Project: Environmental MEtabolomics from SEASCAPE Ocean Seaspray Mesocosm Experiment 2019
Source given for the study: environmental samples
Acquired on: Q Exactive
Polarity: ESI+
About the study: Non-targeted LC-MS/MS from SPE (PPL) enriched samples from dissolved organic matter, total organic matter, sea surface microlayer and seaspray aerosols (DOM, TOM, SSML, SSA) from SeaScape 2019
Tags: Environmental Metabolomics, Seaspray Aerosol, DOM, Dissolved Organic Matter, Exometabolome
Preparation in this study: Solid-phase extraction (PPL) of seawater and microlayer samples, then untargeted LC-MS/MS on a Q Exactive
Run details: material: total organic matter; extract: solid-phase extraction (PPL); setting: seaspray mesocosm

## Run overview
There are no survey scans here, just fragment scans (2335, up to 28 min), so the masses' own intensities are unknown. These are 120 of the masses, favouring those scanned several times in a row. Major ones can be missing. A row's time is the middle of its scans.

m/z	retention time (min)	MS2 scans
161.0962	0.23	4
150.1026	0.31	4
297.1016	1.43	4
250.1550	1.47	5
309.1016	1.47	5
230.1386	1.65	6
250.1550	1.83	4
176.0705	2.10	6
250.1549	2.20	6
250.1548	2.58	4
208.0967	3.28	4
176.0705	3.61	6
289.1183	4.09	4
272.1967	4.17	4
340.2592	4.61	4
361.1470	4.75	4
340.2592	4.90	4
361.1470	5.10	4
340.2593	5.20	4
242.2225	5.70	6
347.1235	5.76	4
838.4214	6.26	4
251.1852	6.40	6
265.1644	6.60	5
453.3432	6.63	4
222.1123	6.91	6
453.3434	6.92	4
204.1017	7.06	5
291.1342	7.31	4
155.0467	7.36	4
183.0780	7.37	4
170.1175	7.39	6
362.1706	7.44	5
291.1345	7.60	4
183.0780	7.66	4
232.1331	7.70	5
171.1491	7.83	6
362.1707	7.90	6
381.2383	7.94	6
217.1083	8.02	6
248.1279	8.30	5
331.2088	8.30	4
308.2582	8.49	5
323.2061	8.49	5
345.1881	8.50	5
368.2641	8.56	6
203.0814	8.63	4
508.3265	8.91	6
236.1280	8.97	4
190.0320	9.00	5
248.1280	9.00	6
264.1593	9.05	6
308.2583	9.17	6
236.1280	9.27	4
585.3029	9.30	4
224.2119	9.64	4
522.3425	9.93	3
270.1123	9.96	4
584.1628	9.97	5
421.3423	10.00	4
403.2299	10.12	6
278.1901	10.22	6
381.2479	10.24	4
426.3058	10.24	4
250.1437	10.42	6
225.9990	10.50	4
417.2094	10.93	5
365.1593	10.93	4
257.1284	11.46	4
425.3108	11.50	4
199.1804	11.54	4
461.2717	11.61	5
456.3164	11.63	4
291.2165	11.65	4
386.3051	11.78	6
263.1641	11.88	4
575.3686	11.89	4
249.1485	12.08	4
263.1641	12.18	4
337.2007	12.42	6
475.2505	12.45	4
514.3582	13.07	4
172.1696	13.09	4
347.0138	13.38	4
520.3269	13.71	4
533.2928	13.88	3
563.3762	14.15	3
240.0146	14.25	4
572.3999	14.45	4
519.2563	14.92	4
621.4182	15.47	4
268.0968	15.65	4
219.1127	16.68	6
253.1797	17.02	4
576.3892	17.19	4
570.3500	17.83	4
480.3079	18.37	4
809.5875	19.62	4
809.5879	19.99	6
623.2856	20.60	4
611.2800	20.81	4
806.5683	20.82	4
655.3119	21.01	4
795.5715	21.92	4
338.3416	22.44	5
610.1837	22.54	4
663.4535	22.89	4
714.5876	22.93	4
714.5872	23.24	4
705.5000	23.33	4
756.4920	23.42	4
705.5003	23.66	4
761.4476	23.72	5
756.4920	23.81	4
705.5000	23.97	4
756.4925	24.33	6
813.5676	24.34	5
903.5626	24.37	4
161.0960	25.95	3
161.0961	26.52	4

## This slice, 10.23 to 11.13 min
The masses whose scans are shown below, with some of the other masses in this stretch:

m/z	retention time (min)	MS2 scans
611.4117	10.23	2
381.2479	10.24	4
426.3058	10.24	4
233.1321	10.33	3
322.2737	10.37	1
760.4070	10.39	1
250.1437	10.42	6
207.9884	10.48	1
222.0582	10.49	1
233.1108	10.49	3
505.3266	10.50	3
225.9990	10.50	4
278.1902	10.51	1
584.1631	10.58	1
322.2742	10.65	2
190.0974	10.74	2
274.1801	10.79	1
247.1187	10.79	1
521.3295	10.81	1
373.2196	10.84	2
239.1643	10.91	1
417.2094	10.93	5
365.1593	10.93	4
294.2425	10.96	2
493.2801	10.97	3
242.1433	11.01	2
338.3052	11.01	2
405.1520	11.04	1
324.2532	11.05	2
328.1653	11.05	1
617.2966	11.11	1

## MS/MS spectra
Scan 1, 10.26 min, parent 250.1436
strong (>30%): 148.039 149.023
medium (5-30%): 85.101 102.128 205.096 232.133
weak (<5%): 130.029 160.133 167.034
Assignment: The ion is C14H20NO3+.
Peak formulas, by exact mass:
- m/z 232.133 C14H18NO2+ (H2O lost)
- m/z 149.023 C8H5O3+
- m/z 148.039 C8H6NO2+
- m/z 102.128 C6H16N+
- m/z 85.101 C6H13+

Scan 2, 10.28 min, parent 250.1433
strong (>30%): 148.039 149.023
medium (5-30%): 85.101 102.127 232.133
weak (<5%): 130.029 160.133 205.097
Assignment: The ion is C14H20NO3+. Class: Benzene and substituted derivatives.
Peak formulas, by exact mass:
- m/z 232.133 C14H18NO2+ (H2O lost)
- m/z 149.023 C8H5O3+
- m/z 148.039 C8H6NO2+
- m/z 102.127 C6H16N+
- m/z 85.101 C6H13+

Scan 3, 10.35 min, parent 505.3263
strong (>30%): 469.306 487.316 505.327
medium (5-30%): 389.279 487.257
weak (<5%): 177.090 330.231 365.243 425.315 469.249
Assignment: The ion is C28H45N2O6+.
Peak formulas, by exact mass:
- m/z 505.327 precursor
- m/z 487.316 C28H43N2O5+ (H2O lost)
- m/z 469.306 C28H41N2O4+ (2 H2O lost)
- m/z 425.315 C27H41N2O2+ (CH4O4 lost)
- m/z 389.279 C23H37N2O3+

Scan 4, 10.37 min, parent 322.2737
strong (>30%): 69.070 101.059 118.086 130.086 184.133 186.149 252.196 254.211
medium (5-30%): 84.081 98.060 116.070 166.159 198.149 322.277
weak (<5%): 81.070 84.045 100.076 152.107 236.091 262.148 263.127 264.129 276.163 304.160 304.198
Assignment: Ion C20H36NO2+, likely [M+H]+ of C20H35NO2; structure open.
Peak formulas, by exact mass:
- m/z 322.277 precursor
- m/z 254.211 C15H28NO2+ (C5H8 lost)
- m/z 252.196 C15H26NO2+ (C5H10 lost)
- m/z 198.149 C11H20NO2+
- m/z 186.149 C10H20NO2+
- m/z 184.133 C10H18NO2+
- m/z 166.159 C11H20N+
- m/z 152.107 C9H14NO+
- m/z 130.086 C6H12NO2+
- m/z 118.086 C5H12NO2+
- m/z 116.070 C5H10NO2+
- m/z 101.059 C5H9O2+
- m/z 98.060 C5H8NO+
- m/z 84.081 C5H10N+
- m/z 69.070 C5H9+

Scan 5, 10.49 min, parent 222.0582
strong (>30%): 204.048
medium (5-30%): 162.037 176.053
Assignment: Ion C11H12NO2S+, likely [M+H]+ of C11H11NO2S; structure open.
Candidates for C11H11NO2S [M+H]+, with the chance of each:
- 4-(1,3-benzothiazol-2-yl)butanoic acid, O=C(O)CCCc1nc2ccccc2s1: 0.25
- something else: 0.75
Peak formulas, by exact mass:
- m/z 204.048 C11H10NOS+ (H2O lost)
- m/z 176.053 C10H10NS+ (CH2O2 lost)
- m/z 162.037 C9H8NS+ (C2H4O2 lost)

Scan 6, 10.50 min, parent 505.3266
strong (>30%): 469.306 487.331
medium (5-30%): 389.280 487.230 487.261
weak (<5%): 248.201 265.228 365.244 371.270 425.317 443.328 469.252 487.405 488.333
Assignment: The ion is C28H45N2O6+. This scan alone may not settle the call. Much of the strong signal is not assigned to this ion.

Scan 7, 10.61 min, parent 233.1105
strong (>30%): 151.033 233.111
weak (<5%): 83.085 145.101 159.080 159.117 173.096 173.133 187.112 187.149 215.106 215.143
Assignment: Ion C13H17N2S+, likely [M+H]+ of C13H16N2S; structure open.
Candidates for C13H16N2S [M+H]+, with the chance of each:
- N-Cyclohexyl-1,3-benzothiazol-2-amine, c1ccc2sc(NC3CCCCC3)nc2c1: 0.33
- something else: 0.67
Peak formulas, by exact mass:
- m/z 233.111 precursor
- m/z 151.033 C7H7N2S+ (C6H10 lost)

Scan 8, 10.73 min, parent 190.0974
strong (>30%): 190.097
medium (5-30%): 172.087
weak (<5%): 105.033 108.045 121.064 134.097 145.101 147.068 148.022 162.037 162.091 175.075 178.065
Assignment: The ion is C10H12N3O+.
Peak formulas, by exact mass:
- m/z 190.097 precursor
- m/z 172.087 C10H10N3+ (H2O lost)
- m/z 134.097 C9H12N+ (CN2O lost)
- m/z 121.064 C8H9O+ (C2H3N3 lost)
- m/z 108.045 C6H6NO+ (C4H6N2 lost)
- m/z 105.033 C7H5O+ (C3H7N3 lost)

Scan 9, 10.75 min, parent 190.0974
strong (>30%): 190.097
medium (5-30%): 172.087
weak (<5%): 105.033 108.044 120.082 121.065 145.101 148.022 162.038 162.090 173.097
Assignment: The ion is C10H12N3O+.
Peak formulas, by exact mass:
- m/z 190.097 precursor
- m/z 172.087 C10H10N3+ (H2O lost)
- m/z 121.065 C8H9O+ (C2H3N3 lost)
- m/z 120.082 C8H10N+ (C2H2N2O lost)
- m/z 108.044 C6H6NO+ (C4H6N2 lost)
- m/z 105.033 C7H5O+ (C3H7N3 lost)

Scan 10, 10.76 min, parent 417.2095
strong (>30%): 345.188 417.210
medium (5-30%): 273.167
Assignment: Ion C18H34NaO9+, likely [M+Na]+ of C18H34O9; structure open.
Candidates for C18H34O9 [M+Na]+, with the chance of each:
- O=C(O)CCOCCCOCCCOCCCOCCCOCCC(=O)O (in silico): 0.15
- C=CCOCCOCCOCCOCCOCCOCCOCCC(=O)O: 0.08
- something else: 0.77
Peak formulas, by exact mass:
- m/z 417.210 precursor
- m/z 345.188 C15H30NaO7+ (C3H4O2 lost)
- m/z 273.167 C12H26NaO5+

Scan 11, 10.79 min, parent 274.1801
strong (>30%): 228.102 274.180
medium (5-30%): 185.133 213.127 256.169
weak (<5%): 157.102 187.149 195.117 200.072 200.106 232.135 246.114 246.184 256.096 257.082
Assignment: Ion formula probably C17H24NO2+.
Candidates for C17H23NO2 [M+H]+, with the chance of each:
- Magellaninone, CC1=CC(=O)C23CC4CN(C)CCC4C2C(=O)CC3C1: 0.13
- something else: 0.87
Peak formulas, by exact mass:
- m/z 274.180 precursor
- m/z 256.169 C17H22NO+ (H2O lost)
- m/z 246.184 C16H24NO+ (CO lost)
- m/z 213.127 C15H17O+ (C2H7NO lost)
- m/z 200.106 C13H14NO+ (C4H10O lost)
- m/z 187.149 C14H19+ (C3H5NO2 lost)
- m/z 185.133 C14H17+ (C3H7NO2 lost)

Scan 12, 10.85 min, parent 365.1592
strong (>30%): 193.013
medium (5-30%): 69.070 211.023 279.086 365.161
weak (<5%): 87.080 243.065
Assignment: Ion formula probably C19H25O7+.
Peak formulas, by exact mass:
- m/z 365.161 precursor
- m/z 279.086 C14H15O6+ (C5H10O lost)
- m/z 211.023 C9H7O6+
- m/z 193.013 C9H5O5+
- m/z 69.070 C5H9+

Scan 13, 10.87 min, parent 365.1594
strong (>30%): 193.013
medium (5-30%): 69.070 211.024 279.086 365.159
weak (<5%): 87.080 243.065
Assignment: Ion formula probably C19H25O7+.
Peak formulas, by exact mass:
- m/z 365.159 precursor
- m/z 279.086 C14H15O6+ (C5H10O lost)
- m/z 211.024 C9H7O6+
- m/z 193.013 C9H5O5+
- m/z 69.070 C5H9+

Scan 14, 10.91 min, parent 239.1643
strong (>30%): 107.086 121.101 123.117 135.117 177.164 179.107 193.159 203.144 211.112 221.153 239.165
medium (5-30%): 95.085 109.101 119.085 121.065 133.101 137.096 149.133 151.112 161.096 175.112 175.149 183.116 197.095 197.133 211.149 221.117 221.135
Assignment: Ion C14H23O3+, likely [M+H]+ of C14H22O3; structure open.
Peak formulas, by exact mass:
- m/z 239.165 precursor
- m/z 221.153 C14H21O2+ (H2O lost)
- m/z 203.144 C14H19O+ (2 H2O lost)
- m/z 193.159 C13H21O+ (CH2O2 lost)
- m/z 179.107 C11H15O2+ (C3H8O lost)
- m/z 177.164 C13H21+ (CH2O3 lost)
- m/z 175.149 C13H19+ (CH2O2 + H2O lost)
- m/z 175.112 C12H15O+
- m/z 161.096 C11H13O+
- m/z 151.112 C10H15O+ (C4H8O2 lost)
- m/z 149.133 C11H17+ (C3H6O3 lost)
- m/z 137.096 C9H13O+
- m/z 135.117 C10H15+
- m/z 133.101 C10H13+
- m/z 123.117 C9H15+
- m/z 121.101 C9H13+
- m/z 121.065 C8H9O+
- m/z 119.085 C9H11+
- m/z 109.101 C8H13+
- m/z 107.086 C8H11+
- m/z 95.085 C7H11+

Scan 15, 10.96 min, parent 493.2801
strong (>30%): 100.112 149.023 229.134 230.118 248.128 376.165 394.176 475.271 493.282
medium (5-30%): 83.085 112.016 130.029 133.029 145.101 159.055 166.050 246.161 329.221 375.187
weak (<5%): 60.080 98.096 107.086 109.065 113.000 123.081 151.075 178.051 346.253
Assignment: The ion is C28H37N4O4+. Class: Benzene and substituted derivatives.
Peak formulas, by exact mass:
- m/z 493.282 precursor
- m/z 475.271 C28H35N4O3+ (H2O lost)
- m/z 394.176 C22H24N3O4+ (C6H13N lost)
- m/z 376.165 C22H22N3O3+
- m/z 248.128 C14H18NO3+
- m/z 230.118 C14H16NO2+
- m/z 229.134 C14H17N2O+
- m/z 166.050 C8H8NO3+
- m/z 159.055 C9H7N2O+
- m/z 149.023 C8H5O3+
- m/z 145.101 C11H13+
- m/z 133.029 C8H5O2+
- m/z 112.016 C5H4O3+•
- m/z 100.112 C6H14N+
- m/z 98.096 C6H12N+
- m/z 83.085 C6H11+
- m/z 60.080 C3H10N+

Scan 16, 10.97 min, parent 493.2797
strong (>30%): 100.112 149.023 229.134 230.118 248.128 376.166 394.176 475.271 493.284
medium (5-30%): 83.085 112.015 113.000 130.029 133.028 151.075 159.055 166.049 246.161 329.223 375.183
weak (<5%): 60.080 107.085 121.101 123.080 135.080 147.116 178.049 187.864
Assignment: The ion is C28H37N4O4+. Class: Benzene and substituted derivatives.
Peak formulas, by exact mass:
- m/z 493.284 precursor
- m/z 475.271 C28H35N4O3+ (H2O lost)
- m/z 394.176 C22H24N3O4+ (C6H13N lost)
- m/z 376.166 C22H22N3O3+
- m/z 248.128 C14H18NO3+
- m/z 246.161 C16H22O2+•
- m/z 230.118 C14H16NO2+
- m/z 229.134 C14H17N2O+
- m/z 166.049 C8H8NO3+
- m/z 159.055 C9H7N2O+
- m/z 151.075 C9H11O2+
- m/z 149.023 C8H5O3+
- m/z 135.080 C9H11O+
- m/z 133.028 C8H5O2+
- m/z 100.112 C6H14N+
- m/z 83.085 C6H11+
- m/z 60.080 C3H10N+

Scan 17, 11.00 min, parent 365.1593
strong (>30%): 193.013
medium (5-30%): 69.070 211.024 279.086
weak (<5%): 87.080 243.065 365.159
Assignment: Ion formula probably C19H25O7+.
Peak formulas, by exact mass:
- m/z 365.159 precursor
- m/z 279.086 C14H15O6+ (C5H10O lost)
- m/z 211.024 C9H7O6+
- m/z 193.013 C9H5O5+
- m/z 69.070 C5H9+

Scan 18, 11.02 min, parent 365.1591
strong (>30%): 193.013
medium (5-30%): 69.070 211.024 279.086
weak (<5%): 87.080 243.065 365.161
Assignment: Ion formula probably C19H25O7+.
Peak formulas, by exact mass:
- m/z 365.161 precursor
- m/z 279.086 C14H15O6+ (C5H10O lost)
- m/z 211.024 C9H7O6+
- m/z 193.013 C9H5O5+
- m/z 69.070 C5H9+

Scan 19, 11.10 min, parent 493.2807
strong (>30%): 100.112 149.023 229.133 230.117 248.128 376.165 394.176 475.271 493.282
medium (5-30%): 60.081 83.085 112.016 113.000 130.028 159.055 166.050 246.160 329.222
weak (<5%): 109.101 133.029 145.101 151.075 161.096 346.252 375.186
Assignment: The ion is C28H37N4O4+. Class: Benzene and substituted derivatives.
Peak formulas, by exact mass:
- m/z 493.282 precursor
- m/z 475.271 C28H35N4O3+ (H2O lost)
- m/z 394.176 C22H24N3O4+ (C6H13N lost)
- m/z 376.165 C22H22N3O3+
- m/z 375.186 C27H23N2+
- m/z 346.252 C25H32N+
- m/z 329.222 C20H29N2O2+
- m/z 248.128 C14H18NO3+
- m/z 246.160 C14H20N3O+
- m/z 230.117 C14H16NO2+
- m/z 229.133 C14H17N2O+
- m/z 166.050 C8H8NO3+
- m/z 159.055 C9H7N2O+
- m/z 151.075 C9H11O2+
- m/z 149.023 C8H5O3+
- m/z 112.016 C5H4O3+•
- m/z 109.101 C8H13+
- m/z 100.112 C6H14N+
- m/z 83.085 C6H11+
- m/z 60.081 C3H10N+

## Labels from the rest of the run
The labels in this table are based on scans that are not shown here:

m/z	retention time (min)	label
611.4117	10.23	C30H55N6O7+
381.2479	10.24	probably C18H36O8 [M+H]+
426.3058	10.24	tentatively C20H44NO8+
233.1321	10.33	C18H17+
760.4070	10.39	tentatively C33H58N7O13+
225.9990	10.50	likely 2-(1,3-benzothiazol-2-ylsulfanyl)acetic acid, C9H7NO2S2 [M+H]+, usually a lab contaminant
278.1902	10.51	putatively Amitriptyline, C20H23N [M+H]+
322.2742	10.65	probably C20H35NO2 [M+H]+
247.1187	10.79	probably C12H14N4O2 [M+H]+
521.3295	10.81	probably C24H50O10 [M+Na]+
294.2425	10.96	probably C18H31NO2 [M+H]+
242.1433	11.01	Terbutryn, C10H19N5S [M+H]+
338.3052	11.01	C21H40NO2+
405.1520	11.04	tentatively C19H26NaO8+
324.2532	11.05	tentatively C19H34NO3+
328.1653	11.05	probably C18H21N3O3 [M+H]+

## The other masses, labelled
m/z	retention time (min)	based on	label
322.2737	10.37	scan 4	probably C20H35NO2 [M+H]+
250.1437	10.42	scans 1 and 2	C14H20NO3+
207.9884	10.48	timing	probably [M+H-H2O]+ of the molecule that gives 225.9990 (likely 2-(1,3-benzothiazol-2-ylsulfanyl)acetic acid), usually a lab contaminant
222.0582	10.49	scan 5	probably C11H11NO2S [M+H]+
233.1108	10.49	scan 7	probably C13H16N2S [M+H]+
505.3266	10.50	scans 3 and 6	C28H45N2O6+
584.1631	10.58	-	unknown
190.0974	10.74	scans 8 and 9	C10H12N3O+
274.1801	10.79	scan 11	tentatively C17H24NO2+
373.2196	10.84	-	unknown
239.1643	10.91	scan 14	probably C14H22O3 [M+H]+
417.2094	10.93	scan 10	probably C18H34O9 [M+Na]+
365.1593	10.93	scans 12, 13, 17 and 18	tentatively C19H25O7+
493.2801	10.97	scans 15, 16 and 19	C28H37N4O4+
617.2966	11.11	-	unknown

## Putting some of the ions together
- At 10.50 min, 2 masses probably come from one molecule, likely 2-(1,3-benzothiazol-2-ylsulfanyl)acetic acid (C9H7NO2S2), usually a lab contaminant: 225.9990 [M+H]+ and 207.9884 [M+H-H2O]+.